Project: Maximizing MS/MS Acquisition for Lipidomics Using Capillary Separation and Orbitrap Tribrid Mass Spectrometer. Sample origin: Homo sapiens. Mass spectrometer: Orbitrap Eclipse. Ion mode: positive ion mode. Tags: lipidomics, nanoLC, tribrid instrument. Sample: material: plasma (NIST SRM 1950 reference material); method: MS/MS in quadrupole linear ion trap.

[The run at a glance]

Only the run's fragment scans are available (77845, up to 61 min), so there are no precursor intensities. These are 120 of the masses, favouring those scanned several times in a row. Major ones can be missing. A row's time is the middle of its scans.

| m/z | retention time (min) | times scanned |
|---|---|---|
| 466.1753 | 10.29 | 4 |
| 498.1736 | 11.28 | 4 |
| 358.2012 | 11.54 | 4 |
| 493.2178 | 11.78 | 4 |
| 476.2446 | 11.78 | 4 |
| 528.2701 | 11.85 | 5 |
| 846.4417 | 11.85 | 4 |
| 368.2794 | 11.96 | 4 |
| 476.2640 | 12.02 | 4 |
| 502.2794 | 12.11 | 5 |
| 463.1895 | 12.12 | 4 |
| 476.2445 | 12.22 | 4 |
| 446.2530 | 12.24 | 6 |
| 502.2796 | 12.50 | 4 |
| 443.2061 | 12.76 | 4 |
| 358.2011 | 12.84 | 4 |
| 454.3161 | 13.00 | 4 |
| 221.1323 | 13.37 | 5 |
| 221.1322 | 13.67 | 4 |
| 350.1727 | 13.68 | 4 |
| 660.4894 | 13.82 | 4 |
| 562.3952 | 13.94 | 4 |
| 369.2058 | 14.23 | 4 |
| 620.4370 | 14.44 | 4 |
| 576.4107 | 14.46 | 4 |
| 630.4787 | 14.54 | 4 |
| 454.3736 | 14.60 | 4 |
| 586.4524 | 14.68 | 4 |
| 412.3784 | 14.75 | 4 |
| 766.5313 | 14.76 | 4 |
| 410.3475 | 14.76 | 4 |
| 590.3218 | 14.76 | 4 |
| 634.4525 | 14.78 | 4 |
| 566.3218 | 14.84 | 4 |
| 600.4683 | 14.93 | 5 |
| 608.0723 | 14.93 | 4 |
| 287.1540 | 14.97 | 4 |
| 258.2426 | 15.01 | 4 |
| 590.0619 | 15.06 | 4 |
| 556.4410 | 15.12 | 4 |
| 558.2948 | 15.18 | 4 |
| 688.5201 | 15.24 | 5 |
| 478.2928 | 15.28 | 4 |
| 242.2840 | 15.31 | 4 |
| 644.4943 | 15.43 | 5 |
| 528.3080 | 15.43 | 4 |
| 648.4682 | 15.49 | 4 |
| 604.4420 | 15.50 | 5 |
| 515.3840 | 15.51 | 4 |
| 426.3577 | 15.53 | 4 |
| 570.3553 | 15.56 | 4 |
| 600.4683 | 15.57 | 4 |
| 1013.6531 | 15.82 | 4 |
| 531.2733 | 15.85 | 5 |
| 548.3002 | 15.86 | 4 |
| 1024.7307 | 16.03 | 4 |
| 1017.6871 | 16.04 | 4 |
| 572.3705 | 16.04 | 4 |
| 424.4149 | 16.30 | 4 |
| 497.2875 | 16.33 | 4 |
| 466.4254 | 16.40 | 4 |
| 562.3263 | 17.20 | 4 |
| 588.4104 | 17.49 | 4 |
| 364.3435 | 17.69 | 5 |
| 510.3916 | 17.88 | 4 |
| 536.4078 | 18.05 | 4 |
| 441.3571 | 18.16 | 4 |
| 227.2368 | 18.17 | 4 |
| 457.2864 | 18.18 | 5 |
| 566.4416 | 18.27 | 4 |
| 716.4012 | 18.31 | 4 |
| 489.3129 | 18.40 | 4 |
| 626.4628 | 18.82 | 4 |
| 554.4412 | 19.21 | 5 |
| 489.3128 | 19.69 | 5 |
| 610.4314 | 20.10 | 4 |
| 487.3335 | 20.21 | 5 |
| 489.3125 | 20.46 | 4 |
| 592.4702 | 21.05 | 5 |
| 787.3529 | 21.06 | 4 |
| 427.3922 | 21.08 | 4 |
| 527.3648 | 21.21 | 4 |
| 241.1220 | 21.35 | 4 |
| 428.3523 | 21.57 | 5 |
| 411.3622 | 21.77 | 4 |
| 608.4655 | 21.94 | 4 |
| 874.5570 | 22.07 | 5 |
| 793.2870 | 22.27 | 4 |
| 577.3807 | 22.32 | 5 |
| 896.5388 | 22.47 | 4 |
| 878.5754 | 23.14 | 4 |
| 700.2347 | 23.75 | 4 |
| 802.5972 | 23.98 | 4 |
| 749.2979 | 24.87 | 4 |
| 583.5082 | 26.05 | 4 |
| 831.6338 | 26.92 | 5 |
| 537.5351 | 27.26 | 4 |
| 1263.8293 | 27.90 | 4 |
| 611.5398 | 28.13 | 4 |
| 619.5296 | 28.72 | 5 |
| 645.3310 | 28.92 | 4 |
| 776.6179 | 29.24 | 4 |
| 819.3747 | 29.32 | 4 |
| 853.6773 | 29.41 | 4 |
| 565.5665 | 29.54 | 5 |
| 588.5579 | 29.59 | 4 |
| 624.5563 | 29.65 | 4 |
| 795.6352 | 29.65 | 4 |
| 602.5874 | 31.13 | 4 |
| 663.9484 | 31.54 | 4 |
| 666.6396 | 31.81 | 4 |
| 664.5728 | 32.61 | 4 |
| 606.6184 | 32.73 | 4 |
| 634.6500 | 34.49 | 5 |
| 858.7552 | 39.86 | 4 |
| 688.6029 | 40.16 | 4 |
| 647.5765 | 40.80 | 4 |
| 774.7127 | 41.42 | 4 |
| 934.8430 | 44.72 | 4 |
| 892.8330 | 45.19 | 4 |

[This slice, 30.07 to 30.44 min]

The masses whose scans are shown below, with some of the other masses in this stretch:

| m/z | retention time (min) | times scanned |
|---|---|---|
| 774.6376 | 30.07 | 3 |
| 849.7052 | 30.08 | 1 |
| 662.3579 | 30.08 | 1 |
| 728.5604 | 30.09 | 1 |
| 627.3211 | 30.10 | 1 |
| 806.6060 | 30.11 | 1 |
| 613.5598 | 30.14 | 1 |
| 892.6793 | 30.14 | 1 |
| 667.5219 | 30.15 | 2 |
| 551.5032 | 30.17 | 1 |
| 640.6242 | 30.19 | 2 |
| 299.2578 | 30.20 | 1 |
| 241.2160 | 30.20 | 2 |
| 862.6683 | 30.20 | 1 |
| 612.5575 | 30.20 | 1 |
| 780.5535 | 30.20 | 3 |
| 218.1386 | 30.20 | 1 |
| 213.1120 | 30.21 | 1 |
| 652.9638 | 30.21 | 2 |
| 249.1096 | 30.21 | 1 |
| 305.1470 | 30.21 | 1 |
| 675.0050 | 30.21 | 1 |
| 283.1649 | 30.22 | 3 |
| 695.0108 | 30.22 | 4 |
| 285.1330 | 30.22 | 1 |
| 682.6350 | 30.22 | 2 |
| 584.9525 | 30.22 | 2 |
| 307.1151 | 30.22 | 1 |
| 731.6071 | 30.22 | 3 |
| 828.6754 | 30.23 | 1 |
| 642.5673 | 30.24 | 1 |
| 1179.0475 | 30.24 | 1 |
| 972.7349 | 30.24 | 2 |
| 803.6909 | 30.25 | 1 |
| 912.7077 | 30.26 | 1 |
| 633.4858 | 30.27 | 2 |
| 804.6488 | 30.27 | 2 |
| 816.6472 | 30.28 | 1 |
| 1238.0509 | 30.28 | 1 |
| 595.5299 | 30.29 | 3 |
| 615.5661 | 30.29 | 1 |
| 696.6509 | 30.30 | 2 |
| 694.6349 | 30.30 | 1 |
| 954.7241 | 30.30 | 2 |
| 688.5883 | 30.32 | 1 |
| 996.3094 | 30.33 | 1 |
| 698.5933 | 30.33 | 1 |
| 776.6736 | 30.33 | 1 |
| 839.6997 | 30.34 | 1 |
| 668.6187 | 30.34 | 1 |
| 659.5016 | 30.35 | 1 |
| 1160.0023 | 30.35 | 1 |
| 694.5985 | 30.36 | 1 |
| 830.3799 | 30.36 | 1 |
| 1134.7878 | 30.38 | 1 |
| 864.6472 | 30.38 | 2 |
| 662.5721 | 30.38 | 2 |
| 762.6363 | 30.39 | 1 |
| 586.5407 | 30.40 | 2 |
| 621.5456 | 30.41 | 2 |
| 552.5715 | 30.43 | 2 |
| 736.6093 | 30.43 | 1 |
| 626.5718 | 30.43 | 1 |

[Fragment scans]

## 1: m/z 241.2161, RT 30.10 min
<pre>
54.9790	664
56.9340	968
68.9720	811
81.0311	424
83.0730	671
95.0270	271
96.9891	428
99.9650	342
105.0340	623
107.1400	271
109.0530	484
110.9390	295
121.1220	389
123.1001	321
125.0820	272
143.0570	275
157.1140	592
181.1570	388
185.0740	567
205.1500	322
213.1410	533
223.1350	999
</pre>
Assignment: Best ion formula, uncertain: C15H29O2+. Some main peaks are unassigned, so the spectrum may be mixed.

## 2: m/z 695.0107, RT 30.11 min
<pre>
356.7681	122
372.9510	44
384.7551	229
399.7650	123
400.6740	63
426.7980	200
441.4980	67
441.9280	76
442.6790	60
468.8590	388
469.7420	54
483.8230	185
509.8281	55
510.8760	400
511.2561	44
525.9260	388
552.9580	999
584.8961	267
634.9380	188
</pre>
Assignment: Reads as inorganic or metal-containing ion. (p = 0.65)

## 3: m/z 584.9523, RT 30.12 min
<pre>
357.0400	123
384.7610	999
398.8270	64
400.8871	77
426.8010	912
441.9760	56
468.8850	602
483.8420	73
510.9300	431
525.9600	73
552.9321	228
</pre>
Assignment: Reads as inorganic or metal-containing ion. (p = 0.65)

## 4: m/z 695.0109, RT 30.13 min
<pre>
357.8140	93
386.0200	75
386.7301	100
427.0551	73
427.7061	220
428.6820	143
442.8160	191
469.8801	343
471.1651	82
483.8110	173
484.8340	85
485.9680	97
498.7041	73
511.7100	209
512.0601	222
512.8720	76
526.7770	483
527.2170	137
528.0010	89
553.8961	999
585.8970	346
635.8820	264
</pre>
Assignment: Reads as inorganic or metal-containing ion. (p = 0.65)

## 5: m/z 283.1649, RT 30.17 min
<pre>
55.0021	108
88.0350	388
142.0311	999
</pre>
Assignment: Best ion formula, uncertain: C14H23N2O4+. This scan alone may not settle the call. Some main peaks are unassigned, so the spectrum may be mixed.

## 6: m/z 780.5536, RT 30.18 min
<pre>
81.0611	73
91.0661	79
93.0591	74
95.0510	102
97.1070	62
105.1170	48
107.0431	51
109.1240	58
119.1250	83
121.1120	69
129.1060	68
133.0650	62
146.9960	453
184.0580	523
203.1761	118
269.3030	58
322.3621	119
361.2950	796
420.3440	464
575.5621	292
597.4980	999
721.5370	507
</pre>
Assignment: Tentatively the lipid PC 34:2 (C42H80NO8P, [M+Na]+). Another ion of the same compound would help confirm this. (p = 0.61).
Annotated peaks: 133.0650 C9H9O+ | 184.0580 C6H11NNaO4+ | 361.2950 C20H41O5+ | 420.3440 C24H47NNaO3+

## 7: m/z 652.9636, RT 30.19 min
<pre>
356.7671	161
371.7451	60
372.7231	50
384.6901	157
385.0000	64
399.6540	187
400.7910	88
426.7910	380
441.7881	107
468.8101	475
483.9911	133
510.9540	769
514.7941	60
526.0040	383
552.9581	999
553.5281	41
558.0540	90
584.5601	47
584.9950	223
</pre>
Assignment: Reads as inorganic or metal-containing ion. (p = 0.65)

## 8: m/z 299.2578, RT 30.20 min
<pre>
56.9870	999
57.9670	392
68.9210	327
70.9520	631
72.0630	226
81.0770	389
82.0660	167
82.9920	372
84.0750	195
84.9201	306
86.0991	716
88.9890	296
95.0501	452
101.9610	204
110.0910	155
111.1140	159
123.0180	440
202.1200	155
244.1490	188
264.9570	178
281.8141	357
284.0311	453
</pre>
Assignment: Best ion formula, uncertain: C18H35O3+. Some main peaks are unassigned, so the spectrum may be mixed.

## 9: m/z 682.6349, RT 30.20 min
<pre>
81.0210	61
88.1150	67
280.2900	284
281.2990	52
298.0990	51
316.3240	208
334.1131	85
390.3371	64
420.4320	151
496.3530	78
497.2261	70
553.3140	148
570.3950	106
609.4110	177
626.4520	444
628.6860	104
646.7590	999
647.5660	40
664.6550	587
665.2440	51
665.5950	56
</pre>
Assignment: Best ion formula, uncertain: C42H84NO5+. Some main peaks are unassigned, so the spectrum may be mixed.

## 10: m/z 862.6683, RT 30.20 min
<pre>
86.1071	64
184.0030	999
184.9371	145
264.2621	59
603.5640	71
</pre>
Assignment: Best ion formula, uncertain: C51H93NO7P+. Another ion of the same compound would help confirm this. (p = 0.73)

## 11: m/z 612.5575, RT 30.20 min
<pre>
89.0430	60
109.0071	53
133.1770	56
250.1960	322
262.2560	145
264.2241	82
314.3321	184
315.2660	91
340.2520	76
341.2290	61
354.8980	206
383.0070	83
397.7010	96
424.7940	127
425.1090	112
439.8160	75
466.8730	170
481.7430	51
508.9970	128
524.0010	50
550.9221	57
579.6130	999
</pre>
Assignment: Best ion formula, uncertain: C37H74NO5+. This scan alone may not settle the call. Some main peaks are unassigned, so the spectrum may be mixed.

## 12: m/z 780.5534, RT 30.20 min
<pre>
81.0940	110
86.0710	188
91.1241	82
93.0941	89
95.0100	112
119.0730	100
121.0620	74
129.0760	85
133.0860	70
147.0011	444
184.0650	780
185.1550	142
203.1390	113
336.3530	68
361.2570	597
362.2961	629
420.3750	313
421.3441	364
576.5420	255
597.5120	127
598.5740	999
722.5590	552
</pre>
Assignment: Tentatively the lipid PC 34:2 (C42H80NO8P, [M+Na]+). Another ion of the same compound would help confirm this. (p = 0.57).
Annotated peaks: 95.0100 C3H4NaO2+ | 121.0620 C6H10NaO+ | 598.5740 C37H76NO4+

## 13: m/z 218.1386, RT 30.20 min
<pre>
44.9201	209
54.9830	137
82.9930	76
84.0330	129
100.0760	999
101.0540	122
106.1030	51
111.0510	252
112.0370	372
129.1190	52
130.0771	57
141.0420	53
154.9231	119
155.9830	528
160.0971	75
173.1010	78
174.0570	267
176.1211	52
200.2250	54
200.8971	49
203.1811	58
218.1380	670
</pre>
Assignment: Best ion formula, uncertain: C10H20NO4+. Some main peaks are unassigned, so the spectrum may be mixed.

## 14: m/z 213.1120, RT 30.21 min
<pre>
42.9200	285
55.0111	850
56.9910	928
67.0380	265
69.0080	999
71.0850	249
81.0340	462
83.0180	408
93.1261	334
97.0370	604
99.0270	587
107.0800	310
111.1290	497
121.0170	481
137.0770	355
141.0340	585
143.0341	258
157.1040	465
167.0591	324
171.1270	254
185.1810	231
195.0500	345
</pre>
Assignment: Not annotated.

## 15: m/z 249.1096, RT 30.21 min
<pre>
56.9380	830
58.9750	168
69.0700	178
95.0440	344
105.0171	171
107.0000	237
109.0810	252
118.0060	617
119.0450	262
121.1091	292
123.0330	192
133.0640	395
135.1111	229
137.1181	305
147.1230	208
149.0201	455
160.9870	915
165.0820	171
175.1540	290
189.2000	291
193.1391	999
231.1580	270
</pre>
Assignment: Best ion formula, uncertain: C12H18NaO4+. Some main peaks are unassigned, so the spectrum may be mixed.

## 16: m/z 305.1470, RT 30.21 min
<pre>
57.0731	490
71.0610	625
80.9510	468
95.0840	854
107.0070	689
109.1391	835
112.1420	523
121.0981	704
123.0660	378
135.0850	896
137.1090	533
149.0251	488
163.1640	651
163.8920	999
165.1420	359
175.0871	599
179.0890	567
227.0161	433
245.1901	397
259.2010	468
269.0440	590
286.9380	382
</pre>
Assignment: Best ion formula, uncertain: C14H22N2NaO4+. Another ion of the same compound would help confirm this. Some main peaks are unassigned, so the spectrum may be mixed.

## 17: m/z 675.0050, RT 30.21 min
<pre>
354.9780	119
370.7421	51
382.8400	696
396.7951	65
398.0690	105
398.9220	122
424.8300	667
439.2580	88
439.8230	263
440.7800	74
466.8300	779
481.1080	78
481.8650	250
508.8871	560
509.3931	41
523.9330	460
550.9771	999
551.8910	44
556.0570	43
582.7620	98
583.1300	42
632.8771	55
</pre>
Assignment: Reads as inorganic or metal-containing ion. (p = 0.65)

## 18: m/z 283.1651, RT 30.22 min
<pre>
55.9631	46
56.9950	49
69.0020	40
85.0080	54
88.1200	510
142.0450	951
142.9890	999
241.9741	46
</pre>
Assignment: Best ion formula, uncertain: C14H23N2O4+. This scan alone may not settle the call. Some main peaks are unassigned, so the spectrum may be mixed.

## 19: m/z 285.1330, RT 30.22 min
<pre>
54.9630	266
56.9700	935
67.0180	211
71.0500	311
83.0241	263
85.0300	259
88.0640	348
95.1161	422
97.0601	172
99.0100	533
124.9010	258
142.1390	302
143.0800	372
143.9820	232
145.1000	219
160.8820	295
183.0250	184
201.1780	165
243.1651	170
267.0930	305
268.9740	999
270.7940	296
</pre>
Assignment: No confident match or formula.

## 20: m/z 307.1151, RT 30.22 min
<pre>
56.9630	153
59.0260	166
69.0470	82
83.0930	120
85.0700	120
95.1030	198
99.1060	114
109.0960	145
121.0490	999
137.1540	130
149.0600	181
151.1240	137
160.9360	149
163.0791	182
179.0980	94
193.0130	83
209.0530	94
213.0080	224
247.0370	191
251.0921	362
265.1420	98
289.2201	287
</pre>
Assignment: Best ion formula, uncertain: C14H20NaO6+.

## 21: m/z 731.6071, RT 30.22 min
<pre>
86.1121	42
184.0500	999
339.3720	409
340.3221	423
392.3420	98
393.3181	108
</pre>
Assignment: Best ion formula, uncertain: C41H84N2O6P+. This scan alone may not settle the call.

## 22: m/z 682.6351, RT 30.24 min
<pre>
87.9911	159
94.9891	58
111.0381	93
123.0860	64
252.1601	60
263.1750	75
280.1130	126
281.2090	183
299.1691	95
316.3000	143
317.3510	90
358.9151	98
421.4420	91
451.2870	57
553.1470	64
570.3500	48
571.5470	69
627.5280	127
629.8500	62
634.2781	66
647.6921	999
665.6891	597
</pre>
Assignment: Best ion formula, uncertain: C42H84NO5+. Some main peaks are unassigned, so the spectrum may be mixed.

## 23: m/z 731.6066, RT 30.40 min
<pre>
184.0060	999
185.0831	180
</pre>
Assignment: Best ion formula, uncertain: C41H84N2O6P+.

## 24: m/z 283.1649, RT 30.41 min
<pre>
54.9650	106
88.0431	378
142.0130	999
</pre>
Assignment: Best ion formula, uncertain: C14H23N2O4+. This scan alone may not settle the call. (p = 0.72).
Annotated peaks: 142.0130 C5H4NO4+
Candidates for C7H11NO2 [2M+H]+, with the chance of each: 0.24 1-morpholin-4-ylprop-2-en-1-one, C=CC(=O)N1CCOCC1 | 0.76 none of these

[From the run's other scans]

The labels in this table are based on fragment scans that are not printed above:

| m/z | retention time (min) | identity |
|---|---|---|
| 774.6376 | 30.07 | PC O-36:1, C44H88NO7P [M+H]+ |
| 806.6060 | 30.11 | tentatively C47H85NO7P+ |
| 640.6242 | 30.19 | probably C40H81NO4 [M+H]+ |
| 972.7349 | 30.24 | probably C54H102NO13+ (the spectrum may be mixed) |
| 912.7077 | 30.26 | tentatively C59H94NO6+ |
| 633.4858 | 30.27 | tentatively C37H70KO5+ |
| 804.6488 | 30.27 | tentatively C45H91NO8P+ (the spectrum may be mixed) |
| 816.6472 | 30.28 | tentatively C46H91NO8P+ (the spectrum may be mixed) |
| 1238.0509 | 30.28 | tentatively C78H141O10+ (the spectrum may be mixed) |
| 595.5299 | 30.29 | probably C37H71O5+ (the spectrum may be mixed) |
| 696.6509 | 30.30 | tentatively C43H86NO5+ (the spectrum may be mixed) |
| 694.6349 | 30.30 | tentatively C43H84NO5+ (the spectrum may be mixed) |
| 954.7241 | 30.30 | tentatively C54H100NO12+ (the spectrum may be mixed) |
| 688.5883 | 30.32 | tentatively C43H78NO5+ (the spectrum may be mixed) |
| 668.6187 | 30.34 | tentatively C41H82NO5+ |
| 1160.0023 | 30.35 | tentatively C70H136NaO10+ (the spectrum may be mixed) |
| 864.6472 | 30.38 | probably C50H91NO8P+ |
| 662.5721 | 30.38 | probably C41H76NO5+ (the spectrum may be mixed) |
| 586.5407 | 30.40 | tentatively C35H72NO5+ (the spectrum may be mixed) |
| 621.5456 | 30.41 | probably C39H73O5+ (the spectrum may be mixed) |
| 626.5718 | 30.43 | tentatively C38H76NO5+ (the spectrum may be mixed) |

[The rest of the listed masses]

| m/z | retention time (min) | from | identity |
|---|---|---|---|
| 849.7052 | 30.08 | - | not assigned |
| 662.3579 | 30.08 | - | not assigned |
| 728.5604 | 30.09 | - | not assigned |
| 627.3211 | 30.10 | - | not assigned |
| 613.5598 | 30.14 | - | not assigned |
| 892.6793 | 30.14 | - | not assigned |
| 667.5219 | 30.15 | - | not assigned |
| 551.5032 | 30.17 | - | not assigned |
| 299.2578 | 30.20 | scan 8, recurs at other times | tentatively C18H35O3+ (the spectrum may be mixed) (perhaps background, or a peak's tail) |
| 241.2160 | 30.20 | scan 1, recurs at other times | tentatively C15H29O2+ (the spectrum may be mixed) (perhaps background, or a peak's tail) |
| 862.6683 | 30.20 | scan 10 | tentatively C51H93NO7P+ |
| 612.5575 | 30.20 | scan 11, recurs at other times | tentatively C37H74NO5+ (the spectrum may be mixed) (perhaps background, or a peak's tail) |
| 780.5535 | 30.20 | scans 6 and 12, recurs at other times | tentatively PC 34:2, C42H80NO8P [M+Na]+ (perhaps background, or a peak's tail) |
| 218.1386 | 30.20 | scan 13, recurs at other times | tentatively C10H20NO4+ (the spectrum may be mixed) (perhaps background, or a peak's tail) |
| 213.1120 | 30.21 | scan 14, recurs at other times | not assigned (perhaps background, or a peak's tail) |
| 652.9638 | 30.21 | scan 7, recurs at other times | probably an inorganic or metal-containing ion (perhaps background, or a peak's tail) |
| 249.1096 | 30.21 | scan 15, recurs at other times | tentatively C12H18NaO4+ (the spectrum may be mixed) (perhaps background, or a peak's tail) |
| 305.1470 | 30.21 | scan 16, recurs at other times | tentatively C14H22N2NaO4+ (the spectrum may be mixed) (perhaps background, or a peak's tail) |
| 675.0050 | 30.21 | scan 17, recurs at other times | probably an inorganic or metal-containing ion (perhaps background, or a peak's tail) |
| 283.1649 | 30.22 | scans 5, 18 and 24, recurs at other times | tentatively C14H23N2O4+ (the spectrum may be mixed) (perhaps background, or a peak's tail) |
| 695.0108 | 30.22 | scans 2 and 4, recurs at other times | probably an inorganic or metal-containing ion (perhaps background, or a peak's tail) |
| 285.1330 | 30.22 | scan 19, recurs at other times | not assigned (perhaps background, or a peak's tail) |
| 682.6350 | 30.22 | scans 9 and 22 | tentatively C42H84NO5+ (the spectrum may be mixed) |
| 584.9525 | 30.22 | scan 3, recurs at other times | probably an inorganic or metal-containing ion (perhaps background, or a peak's tail) |
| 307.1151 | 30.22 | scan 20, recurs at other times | tentatively C14H20NaO6+ (perhaps background, or a peak's tail) |
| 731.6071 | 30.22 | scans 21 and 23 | tentatively C41H84N2O6P+ |
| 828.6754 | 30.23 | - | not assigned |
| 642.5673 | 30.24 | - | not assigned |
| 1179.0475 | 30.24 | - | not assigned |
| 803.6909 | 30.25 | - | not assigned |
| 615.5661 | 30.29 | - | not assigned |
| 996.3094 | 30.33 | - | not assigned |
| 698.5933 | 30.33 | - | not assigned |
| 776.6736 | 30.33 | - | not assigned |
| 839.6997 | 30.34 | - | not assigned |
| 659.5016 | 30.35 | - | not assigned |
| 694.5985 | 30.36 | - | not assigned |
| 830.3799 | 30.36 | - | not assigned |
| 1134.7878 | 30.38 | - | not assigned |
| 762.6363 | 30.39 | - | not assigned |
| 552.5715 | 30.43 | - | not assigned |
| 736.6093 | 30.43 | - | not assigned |